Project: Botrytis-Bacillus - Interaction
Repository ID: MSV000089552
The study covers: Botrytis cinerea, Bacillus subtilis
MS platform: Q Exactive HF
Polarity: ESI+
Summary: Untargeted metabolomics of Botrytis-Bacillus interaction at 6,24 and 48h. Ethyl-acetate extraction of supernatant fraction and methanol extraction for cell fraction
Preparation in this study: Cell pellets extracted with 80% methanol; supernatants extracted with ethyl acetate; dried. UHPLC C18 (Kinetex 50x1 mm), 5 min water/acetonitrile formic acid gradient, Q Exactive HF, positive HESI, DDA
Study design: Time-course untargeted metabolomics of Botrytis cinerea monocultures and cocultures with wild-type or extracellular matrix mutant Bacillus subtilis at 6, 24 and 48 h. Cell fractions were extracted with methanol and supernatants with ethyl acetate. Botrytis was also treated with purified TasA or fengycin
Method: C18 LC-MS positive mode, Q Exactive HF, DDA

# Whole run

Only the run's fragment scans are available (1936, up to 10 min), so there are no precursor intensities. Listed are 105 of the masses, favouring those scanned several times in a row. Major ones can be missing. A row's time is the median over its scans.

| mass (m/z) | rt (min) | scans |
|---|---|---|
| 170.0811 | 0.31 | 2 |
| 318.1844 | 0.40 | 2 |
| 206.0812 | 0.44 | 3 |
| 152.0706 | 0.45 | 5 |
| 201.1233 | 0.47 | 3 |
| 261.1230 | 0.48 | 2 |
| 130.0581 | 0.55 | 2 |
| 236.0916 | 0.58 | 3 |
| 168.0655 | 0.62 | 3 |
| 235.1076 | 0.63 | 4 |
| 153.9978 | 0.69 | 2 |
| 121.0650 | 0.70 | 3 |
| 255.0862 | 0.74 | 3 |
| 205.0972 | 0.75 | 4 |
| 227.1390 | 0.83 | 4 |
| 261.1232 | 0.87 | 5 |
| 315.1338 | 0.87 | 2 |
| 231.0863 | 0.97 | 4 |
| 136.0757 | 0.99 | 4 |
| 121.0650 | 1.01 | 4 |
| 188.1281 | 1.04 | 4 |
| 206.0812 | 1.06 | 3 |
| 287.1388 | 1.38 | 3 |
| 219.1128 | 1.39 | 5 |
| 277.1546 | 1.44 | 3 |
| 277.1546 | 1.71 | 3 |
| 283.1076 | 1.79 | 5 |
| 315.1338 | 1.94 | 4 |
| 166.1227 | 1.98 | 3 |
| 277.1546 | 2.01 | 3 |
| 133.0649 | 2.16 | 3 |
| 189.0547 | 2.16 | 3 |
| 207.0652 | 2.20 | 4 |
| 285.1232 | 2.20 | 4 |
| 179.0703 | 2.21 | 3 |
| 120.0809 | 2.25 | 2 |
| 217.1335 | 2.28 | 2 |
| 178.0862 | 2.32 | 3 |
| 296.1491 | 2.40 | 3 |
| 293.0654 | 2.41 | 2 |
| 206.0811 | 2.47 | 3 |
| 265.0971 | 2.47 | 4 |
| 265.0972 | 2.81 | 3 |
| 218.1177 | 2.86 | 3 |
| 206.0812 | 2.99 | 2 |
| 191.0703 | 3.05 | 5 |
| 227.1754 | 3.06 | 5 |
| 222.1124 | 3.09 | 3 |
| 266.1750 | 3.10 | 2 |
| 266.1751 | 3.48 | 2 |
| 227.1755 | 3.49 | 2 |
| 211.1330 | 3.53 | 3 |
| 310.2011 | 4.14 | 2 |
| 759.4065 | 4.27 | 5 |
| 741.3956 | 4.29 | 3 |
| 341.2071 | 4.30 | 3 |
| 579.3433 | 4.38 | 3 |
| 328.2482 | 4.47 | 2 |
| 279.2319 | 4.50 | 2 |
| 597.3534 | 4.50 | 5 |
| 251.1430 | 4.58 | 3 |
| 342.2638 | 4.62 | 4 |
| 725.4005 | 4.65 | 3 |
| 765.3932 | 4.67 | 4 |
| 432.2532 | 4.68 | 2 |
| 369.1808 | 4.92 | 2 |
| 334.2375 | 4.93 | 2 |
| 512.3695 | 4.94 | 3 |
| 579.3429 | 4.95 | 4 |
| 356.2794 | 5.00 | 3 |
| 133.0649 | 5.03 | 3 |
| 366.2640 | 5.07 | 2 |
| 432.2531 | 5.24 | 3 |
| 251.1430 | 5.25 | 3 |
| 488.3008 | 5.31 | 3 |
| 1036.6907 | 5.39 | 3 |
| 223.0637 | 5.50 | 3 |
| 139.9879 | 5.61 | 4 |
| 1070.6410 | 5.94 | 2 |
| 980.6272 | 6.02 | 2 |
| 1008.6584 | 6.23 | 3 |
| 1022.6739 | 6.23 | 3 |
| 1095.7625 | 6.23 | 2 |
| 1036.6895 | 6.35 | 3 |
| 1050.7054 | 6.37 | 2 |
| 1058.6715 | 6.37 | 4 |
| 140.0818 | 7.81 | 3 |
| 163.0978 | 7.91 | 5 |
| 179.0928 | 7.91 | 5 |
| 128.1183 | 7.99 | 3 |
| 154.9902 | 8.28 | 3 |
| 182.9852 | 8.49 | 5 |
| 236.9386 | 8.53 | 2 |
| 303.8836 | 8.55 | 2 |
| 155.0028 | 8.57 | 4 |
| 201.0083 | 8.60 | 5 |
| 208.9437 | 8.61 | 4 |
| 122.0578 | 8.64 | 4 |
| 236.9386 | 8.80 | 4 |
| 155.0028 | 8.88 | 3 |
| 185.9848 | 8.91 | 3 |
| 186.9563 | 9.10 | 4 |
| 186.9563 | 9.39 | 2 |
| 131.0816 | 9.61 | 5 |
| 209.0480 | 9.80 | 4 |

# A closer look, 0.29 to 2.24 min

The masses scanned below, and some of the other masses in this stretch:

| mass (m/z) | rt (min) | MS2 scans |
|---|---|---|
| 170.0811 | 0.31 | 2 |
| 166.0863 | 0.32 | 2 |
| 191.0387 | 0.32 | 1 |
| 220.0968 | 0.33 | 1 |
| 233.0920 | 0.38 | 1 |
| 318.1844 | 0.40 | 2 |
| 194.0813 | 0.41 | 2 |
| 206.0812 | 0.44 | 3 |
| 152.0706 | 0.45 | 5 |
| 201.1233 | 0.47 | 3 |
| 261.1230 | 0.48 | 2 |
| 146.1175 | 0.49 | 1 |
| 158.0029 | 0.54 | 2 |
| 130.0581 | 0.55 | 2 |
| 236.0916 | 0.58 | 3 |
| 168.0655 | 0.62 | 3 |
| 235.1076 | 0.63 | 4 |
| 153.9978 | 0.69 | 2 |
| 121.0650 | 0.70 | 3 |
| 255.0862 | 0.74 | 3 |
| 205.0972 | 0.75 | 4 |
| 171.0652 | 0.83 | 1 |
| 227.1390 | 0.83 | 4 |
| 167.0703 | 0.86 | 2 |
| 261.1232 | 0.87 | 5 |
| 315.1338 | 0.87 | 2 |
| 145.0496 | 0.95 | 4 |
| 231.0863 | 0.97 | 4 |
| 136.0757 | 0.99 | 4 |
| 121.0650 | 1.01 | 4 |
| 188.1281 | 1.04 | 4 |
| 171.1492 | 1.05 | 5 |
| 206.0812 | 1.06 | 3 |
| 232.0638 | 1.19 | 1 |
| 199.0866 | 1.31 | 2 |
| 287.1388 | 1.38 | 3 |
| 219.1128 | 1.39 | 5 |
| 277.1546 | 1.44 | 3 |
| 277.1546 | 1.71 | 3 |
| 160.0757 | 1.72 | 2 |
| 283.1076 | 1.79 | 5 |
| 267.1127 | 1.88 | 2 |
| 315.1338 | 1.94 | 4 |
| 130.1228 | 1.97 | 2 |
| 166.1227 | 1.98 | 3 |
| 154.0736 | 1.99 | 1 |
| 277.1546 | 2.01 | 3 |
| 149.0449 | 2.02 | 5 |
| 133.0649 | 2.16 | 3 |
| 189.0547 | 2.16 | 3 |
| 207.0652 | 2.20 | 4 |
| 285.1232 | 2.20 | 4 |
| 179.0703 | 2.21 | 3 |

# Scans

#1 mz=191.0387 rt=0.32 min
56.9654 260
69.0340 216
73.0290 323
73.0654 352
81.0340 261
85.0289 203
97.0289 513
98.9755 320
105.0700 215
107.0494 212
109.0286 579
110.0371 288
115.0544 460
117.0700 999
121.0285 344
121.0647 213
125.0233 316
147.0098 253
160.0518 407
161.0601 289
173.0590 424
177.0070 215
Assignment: By mass alone: 117.0700 C9H9+, 115.0544 C9H7+, 97.0289 C5H5O2+, 85.0289 C4H5O2+, 81.0340 C5H5O+, 73.0654 C4H9O+, 73.0290 C3H5O2+, 69.0340 C4H5O+. No formula scored well. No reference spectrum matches.

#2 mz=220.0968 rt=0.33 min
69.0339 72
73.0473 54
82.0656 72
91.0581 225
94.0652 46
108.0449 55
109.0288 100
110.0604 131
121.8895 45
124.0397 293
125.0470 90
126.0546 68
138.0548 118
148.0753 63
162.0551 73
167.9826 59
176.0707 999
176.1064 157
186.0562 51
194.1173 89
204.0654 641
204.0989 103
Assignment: Ion formula C12H14NO3+; adduct and structure open.
Fragment ions:
69.0339 = C4H5O+ (loss of C8H9NO2)
82.0656 = C5H8N+ (loss of C7H6O3)
94.0652 = C6H8N+ (loss of C6H6O3)
108.0449 = C6H6NO+ (loss of C6H8O2)
109.0288 = C6H5O2+ (loss of C6H9NO)
110.0604 = C6H8NO+ (loss of C6H6O2)
124.0397 = C6H6NO2+ (loss of C6H8O)
126.0546 = C6H8NO2+ (loss of C6H6O)
138.0548 = C7H8NO2+ (loss of C5H6O)
148.0753 = C9H10NO+ (loss of C3H4O2)
162.0551 = C9H8NO2+ (loss of C3H6O)
176.0707 = C10H10NO2+ (loss of C2H4O)
176.1064 = C11H14NO+ (loss of CO2)
186.0562 = C11H8NO2+
204.0654 = C11H10NO3+ (loss of CH4)

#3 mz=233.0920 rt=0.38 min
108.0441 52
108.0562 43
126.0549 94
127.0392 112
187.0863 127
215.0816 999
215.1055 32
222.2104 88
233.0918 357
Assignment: Ion C12H13N2O3+, likely [M+H]+ of C12H12N2O3; structure open.
Chance of each structure for C12H12N2O3 [M+H]+:
4-(4-oxo-3,4-dihydroquinazolin-2-yl)butanoic acid, O=C(O)CCCc1nc2ccccc2c(=O)[nH]1, p=19%
none of these, p=81%
Fragment ions:
108.0441 = C6H6NO+ (loss of C6H7NO2)
126.0549 = C6H8NO2+ (loss of C6H5NO)
127.0392 = C6H7O3+ (loss of C6H6N2)
187.0863 = C11H11N2O+ (loss of CH2O2)
215.0816 = C12H11N2O2+ (loss of H2O)
233.0918 = C12H13N2O3+ precursor

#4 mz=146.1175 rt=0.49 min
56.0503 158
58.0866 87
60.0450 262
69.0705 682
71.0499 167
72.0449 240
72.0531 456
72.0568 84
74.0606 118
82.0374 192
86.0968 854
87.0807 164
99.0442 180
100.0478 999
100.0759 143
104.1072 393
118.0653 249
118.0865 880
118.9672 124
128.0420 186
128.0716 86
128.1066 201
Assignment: Ion formula C7H16NO2+; adduct and structure open.
Fragment ions:
56.0503 = C3H6N+ (loss of C4H10O2)
60.0450 = C2H6NO+ (loss of C5H10O)
69.0705 = C5H9+ (loss of C2H7NO2)
71.0499 = C4H7O+ (loss of C3H9NO)
72.0449 = C3H6NO+ (loss of C4H10O)
86.0968 = C5H12N+ (loss of C2H4O2)
87.0807 = C5H11O+ (loss of C2H5NO)
100.0759 = C5H10NO+ (loss of C2H6O)
104.1072 = C5H14NO+ (loss of C2H2O)
118.0865 = C5H12NO2+ (loss of C2H4)
128.1066 = C7H14NO+ (loss of H2O)

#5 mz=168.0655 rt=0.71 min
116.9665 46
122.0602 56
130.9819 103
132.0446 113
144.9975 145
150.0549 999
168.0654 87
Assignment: Ion C8H10NO3+, likely [M+H]+ of C8H9NO3; structure open.
Fragment ions:
122.0602 = C7H8NO+ (loss of CH2O2)
132.0446 = C8H6NO+ (loss of 2 H2O)
150.0549 = C8H8NO2+ (loss of H2O)
168.0654 = C8H10NO3+ precursor

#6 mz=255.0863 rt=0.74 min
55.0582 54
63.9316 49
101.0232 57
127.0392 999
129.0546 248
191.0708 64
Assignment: Ion formula C12H15O6+; adduct and structure open.
Fragment ions:
101.0232 = C4H5O3+ (loss of C8H10O3)
127.0392 = C6H7O3+ (loss of C6H8O3)
129.0546 = C6H9O3+ (loss of C6H6O3)
191.0708 = C11H11O3+ (loss of CH2O2 + H2O)

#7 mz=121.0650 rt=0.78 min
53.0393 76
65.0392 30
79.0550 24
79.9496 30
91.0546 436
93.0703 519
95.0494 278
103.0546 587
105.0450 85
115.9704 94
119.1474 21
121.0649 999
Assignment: Ion formula C8H9O+; adduct and structure open.
Fragment ions:
53.0393 = C4H5+ (loss of C4H4O)
65.0392 = C5H5+ (loss of C3H4O)
79.0550 = C6H7+ (loss of C2H2O)
91.0546 = C7H7+ (loss of CH2O)
93.0703 = C7H9+ (loss of CO)
95.0494 = C6H7O+ (loss of C2H2)
103.0546 = C8H7+ (loss of H2O)
121.0649 = C8H9O+ precursor

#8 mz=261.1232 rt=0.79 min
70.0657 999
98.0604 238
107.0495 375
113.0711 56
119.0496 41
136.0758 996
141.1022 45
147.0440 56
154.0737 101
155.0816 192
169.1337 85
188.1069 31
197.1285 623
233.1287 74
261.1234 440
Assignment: Putatively cyclo(tyrosyl-prolyl) (C14H16N2O3, [M+H]+): O=C1C(Cc2ccc(O)cc2)N=C(O)C2CCCN12.
Fragment ions:
70.0657 = C4H8N+ pyrrolinium (proline/pyrrolidine immonium)
98.0604 = C5H8NO+ (loss of C9H9NO2)
107.0495 = C7H7O+ hydroxybenzyl
113.0711 = C5H9N2O+ (loss of C9H8O2)
119.0496 = C8H7O+ (loss of C6H10N2O2)
136.0758 = C8H10NO+ tyrosine immonium
147.0440 = C9H7O2+ (loss of C5H10N2O)
154.0737 = C7H10N2O2+•
155.0816 = C7H11N2O2+ (loss of C7H6O)
188.1069 = C12H14NO+ (loss of C2H3NO2)
233.1287 = C13H17N2O2+ (loss of CO)
261.1234 = C14H17N2O3+ precursor

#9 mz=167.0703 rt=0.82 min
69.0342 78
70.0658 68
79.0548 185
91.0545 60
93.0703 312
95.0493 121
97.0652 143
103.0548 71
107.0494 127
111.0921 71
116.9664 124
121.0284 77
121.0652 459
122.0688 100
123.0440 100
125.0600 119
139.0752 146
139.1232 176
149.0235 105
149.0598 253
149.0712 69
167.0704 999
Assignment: The ion is best explained as C9H11O3+.
Fragment ions:
69.0342 = C4H5O+ (loss of C5H6O2)
79.0548 = C6H7+ (loss of C3H4O3)
91.0545 = C7H7+ (loss of C2H4O3)
93.0703 = C7H9+ (loss of C2H2O3)
95.0493 = C6H7O+ (loss of C3H4O2)
97.0652 = C6H9O+ (loss of C3H2O2)
103.0548 = C8H7+ (loss of CH2O2 + H2O)
107.0494 = C7H7O+ (loss of C2H4O2)
121.0284 = C7H5O2+ (loss of C2H6O)
121.0652 = C8H9O+ (loss of CH2O2)
123.0440 = C7H7O2+ (loss of C2H4O)
125.0600 = C7H9O2+ (loss of C2H2O)
139.0752 = C8H11O2+ (loss of CO)
149.0598 = C9H9O2+ (loss of H2O)
167.0704 = C9H11O3+ precursor

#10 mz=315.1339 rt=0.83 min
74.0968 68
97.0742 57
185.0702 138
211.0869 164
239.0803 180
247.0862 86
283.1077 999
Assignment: Ion C17H19N2O4+, likely [M+H]+ of C17H18N2O4; structure open.
Chance of each structure for C17H18N2O4 [M+H]+:
COC(CC(=O)c1nccc2c1[nH]c1ccccc12)C(O)CO (in silico), p=18%
none of these, p=82%
Fragment ions:
74.0968 = C4H12N+
211.0869 = C13H11N2O+ (loss of C4H8O3)
247.0862 = C16H11N2O+
283.1077 = C16H15N2O3+ (loss of CH4O)

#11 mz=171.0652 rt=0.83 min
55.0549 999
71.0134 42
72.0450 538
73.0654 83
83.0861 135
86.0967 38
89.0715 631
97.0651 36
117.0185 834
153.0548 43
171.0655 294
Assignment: Ion formula C8H11O4+; adduct and structure open.
Fragment ions:
55.0549 = C4H7+ (loss of C4H4O4)
71.0134 = C3H3O2+ (loss of C5H8O2)
73.0654 = C4H9O+ (loss of C4H2O3)
83.0861 = C6H11+ (loss of C2O4)
117.0185 = C4H5O4+ (loss of C4H6)
153.0548 = C8H9O3+ (loss of H2O)
171.0655 = C8H11O4+ precursor

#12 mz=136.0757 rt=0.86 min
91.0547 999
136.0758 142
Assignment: Ion formula C8H10NO+; adduct and structure open. May be an in-source fragment.
Fragment ions:
91.0547 = C7H7+ (loss of CH3NO)
136.0758 = C8H10NO+ precursor

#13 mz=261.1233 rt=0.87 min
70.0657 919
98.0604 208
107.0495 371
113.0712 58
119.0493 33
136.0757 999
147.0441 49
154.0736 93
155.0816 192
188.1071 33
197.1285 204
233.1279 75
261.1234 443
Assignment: cyclo(tyrosyl-prolyl), C14H16N2O3, [M+H]+, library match (level 2). SMILES O=C1C(Cc2ccc(O)cc2)N=C(O)C2CCCN12.
Fragment ions:
70.0657 = C4H8N+ pyrrolinium (proline/pyrrolidine immonium)
98.0604 = C5H8NO+ (loss of C9H9NO2)
107.0495 = C7H7O+ hydroxybenzyl
113.0712 = C5H9N2O+ (loss of C9H8O2)
119.0493 = C8H7O+ (loss of C6H10N2O2)
136.0757 = C8H10NO+ tyrosine immonium
147.0441 = C9H7O2+ (loss of C5H10N2O)
155.0816 = C7H11N2O2+ (loss of C7H6O)
188.1071 = C12H14NO+ (loss of C2H3NO2)
233.1279 = C13H17N2O2+ (loss of CO)
261.1234 = C14H17N2O3+ precursor

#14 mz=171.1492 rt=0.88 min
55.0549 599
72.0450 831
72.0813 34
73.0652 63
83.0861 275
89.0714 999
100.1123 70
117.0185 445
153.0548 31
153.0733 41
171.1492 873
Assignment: Ion C9H19N2O+, likely [M+H]+ of C9H18N2O; structure open.
Chance of each structure for C9H18N2O [M+H]+:
3-Cyclohexyl-1,1-dimethylurea, CN(C)C(=O)NC1CCCCC1, p=32%
none of these, p=68%
Fragment ions:
55.0549 = C4H7+ (loss of C5H12N2O)
72.0450 = C3H6NO+ (loss of C6H13N)
73.0652 = C4H9O+ (loss of C5H10N2)
83.0861 = C6H11+ (loss of C3H8N2O)
89.0714 = C3H9N2O+ (loss of C6H10)
100.1123 = C6H14N+ (loss of C3H5NO)
171.1492 = C9H19N2O+ precursor

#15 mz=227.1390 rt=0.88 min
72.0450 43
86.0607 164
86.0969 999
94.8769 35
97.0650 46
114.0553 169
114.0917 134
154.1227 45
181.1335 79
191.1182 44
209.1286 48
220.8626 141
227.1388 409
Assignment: Ion C11H19N2O3+, likely [M+H]+ of C11H18N2O3; structure open.
Chance of each structure for C11H18N2O3 [M+H]+:
cyclo(L-Leu-L-4-Hyp), CC(C)CC1NC(=O)C2CC(O)CN2C1=O, p=15%
CC(C)CC1NC(=O)C2C(O)CCN2C1=O, p=11%
CCC(C)C1NC(=O)C2CC(O)CN2C1=O, p=6%
CCC(C)C1NC(=O)C2C(O)CCN2C1=O, p=4%
CC(C)CC1N=C(O)C2CCC(O)N2C1=O, p=3%
none of these, p=61%
Fragment ions:
72.0450 = C3H6NO+ (loss of C8H13NO2)
86.0607 = C4H8NO+ (loss of C7H11NO2)
86.0969 = C5H12N+ (loss of C6H7NO3)
97.0650 = C6H9O+ (loss of C5H10N2O2)
114.0553 = C5H8NO2+ (loss of C6H11NO)
114.0917 = C6H12NO+ (loss of C5H7NO2)
154.1227 = C9H16NO+ (loss of C2H3NO2)
181.1335 = C10H17N2O+ (loss of CH2O2)
191.1182 = C11H15N2O+ (loss of 2 H2O)
209.1286 = C11H17N2O2+ (loss of H2O)
227.1388 = C11H19N2O3+ precursor

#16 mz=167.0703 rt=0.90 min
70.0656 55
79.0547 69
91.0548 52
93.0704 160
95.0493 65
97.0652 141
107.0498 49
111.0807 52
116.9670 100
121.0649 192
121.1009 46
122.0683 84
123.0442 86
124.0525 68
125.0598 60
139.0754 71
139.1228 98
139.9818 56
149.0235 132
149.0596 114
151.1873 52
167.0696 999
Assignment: The ion is best explained as C9H11O3+.
Fragment ions:
79.0547 = C6H7+ (loss of C3H4O3)
91.0548 = C7H7+ (loss of C2H4O3)
93.0704 = C7H9+ (loss of C2H2O3)
95.0493 = C6H7O+ (loss of C3H4O2)
97.0652 = C6H9O+ (loss of C3H2O2)
107.0498 = C7H7O+ (loss of C2H4O2)
111.0807 = C7H11O+ (loss of C2O2)
121.0649 = C8H9O+ (loss of CH2O2)
123.0442 = C7H7O2+ (loss of C2H4O)
124.0525 = C7H8O2+•
125.0598 = C7H9O2+ (loss of C2H2O)
139.0754 = C8H11O2+ (loss of CO)
149.0596 = C9H9O2+ (loss of H2O)
167.0696 = C9H11O3+ precursor

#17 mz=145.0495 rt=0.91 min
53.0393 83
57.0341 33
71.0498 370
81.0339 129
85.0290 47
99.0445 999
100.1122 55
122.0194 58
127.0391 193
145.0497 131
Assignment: Ion formula C6H9O4+; adduct and structure open. May be an in-source fragment.
Fragment ions:
53.0393 = C4H5+ (loss of C2H4O4)
71.0498 = C4H7O+ (loss of C2H2O3)
81.0339 = C5H5O+ (loss of CH2O2 + H2O)
85.0290 = C4H5O2+ (loss of C2H4O2)
99.0445 = C5H7O2+ (loss of CH2O2)
127.0391 = C6H7O3+ (loss of H2O)
145.0497 = C6H9O4+ precursor

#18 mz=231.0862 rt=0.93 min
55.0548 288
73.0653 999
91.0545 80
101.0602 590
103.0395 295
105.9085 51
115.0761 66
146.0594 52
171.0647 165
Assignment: Tentative composition C10H15O6+.
Fragment ions:
55.0548 = C4H7+ (loss of C6H8O6)
73.0653 = C4H9O+ (loss of C6H6O5)
91.0545 = C7H7+ (loss of C3H8O6)
101.0602 = C5H9O2+ (loss of C5H6O4)
103.0395 = C4H7O3+ (loss of C6H8O3)
115.0761 = C6H11O2+ (loss of C4H4O4)
171.0647 = C8H11O4+ (loss of C2H4O2)

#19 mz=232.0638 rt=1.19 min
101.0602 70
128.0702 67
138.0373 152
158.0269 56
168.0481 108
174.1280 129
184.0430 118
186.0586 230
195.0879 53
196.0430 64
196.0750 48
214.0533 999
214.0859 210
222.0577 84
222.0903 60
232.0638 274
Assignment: Ion C9H14NO4S+, likely [M+H]+ of C9H13NO4S; structure open.
Fragment ions:
101.0602 = C5H9O2+ (loss of C4H5NO2S)
128.0702 = C6H10NO2+ (loss of C3H4O2S)
138.0373 = C7H8NS+ (loss of C2H6O4)
158.0269 = C6H8NO2S+ (loss of C3H6O2)
168.0481 = C8H10NOS+ (loss of CH2O2 + H2O)
184.0430 = C8H10NO2S+ (loss of CH4O2)
186.0586 = C8H12NO2S+ (loss of CH2O2)
196.0430 = C9H10NO2S+ (loss of 2 H2O)
214.0533 = C9H12NO3S+ (loss of H2O)
232.0638 = C9H14NO4S+ precursor

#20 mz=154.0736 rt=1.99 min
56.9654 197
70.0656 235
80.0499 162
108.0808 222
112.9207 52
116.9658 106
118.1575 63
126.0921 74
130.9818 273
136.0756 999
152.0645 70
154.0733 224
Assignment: By mass alone: 108.0808 C7H10N+, 80.0499 C5H6N+. No formula scored well. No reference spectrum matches.

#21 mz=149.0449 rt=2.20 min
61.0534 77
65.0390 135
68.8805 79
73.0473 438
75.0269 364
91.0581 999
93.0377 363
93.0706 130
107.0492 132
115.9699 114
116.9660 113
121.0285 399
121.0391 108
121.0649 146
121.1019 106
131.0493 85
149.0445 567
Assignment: No formula scored well. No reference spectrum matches.

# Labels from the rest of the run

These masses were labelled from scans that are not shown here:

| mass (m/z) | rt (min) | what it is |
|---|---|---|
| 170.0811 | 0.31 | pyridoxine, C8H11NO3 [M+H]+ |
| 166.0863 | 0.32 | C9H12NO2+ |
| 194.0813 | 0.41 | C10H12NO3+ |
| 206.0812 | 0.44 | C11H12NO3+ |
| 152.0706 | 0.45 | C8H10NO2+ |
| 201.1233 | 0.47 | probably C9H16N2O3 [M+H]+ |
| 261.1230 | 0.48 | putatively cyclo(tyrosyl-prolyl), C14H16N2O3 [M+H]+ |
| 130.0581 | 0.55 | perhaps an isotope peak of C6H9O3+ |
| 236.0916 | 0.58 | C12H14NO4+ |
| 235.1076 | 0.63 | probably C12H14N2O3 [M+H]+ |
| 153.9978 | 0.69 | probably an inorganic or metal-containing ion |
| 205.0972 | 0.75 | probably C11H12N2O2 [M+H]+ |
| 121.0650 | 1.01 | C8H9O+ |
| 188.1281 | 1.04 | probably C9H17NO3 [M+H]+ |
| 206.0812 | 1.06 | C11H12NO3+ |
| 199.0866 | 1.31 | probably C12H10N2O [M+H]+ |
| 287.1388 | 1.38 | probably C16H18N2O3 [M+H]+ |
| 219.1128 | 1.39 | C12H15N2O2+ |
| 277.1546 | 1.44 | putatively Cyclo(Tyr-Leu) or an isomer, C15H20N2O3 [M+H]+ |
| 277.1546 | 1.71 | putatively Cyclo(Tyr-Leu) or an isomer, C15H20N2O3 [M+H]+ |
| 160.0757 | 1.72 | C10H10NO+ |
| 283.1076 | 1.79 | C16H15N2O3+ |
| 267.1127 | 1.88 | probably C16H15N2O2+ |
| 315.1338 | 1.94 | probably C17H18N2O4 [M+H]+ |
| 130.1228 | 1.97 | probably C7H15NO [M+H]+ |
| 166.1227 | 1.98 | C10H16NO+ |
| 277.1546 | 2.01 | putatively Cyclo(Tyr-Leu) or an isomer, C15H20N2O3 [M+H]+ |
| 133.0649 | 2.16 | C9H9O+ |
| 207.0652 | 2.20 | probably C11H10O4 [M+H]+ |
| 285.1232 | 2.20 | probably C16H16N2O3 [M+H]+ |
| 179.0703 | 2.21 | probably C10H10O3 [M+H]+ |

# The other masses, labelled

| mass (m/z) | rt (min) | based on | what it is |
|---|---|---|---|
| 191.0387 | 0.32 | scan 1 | unknown |
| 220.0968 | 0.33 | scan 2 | C12H14NO3+ |
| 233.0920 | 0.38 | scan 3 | probably C12H12N2O3 [M+H]+ |
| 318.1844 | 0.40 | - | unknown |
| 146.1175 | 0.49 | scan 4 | C7H16NO2+ |
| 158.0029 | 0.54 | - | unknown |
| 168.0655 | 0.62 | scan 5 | probably C8H9NO3 [M+H]+ |
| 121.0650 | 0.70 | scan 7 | C8H9O+ |
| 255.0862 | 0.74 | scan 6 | C12H15O6+ |
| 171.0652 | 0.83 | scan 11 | C8H11O4+ |
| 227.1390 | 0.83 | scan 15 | probably C11H18N2O3 [M+H]+ |
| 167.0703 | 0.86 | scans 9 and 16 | C9H11O3+ |
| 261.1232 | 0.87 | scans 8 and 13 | putatively cyclo(tyrosyl-prolyl), C14H16N2O3 [M+H]+ |
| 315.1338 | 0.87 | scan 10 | probably C17H18N2O4 [M+H]+ |
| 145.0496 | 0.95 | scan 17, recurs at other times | C6H9O4+ (perhaps background, or a peak's tail) |
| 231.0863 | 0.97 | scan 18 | tentatively C10H15O6+ |
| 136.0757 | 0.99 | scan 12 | C8H10NO+ |
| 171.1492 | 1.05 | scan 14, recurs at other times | probably C9H18N2O [M+H]+ (perhaps background, or a peak's tail) |
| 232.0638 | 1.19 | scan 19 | probably C9H13NO4S [M+H]+ |
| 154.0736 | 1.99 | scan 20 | unknown |
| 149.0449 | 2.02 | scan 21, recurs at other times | unknown (perhaps background, or a peak's tail) |
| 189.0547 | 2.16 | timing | probably [M+H-H2O]+ of the molecule that gives 207.0652 (C11H10O4) |

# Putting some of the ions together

- At 2.20 min, 2 masses probably come from one molecule, C11H10O4: 207.0652 [M+H]+ and 189.0547 [M+H-H2O]+.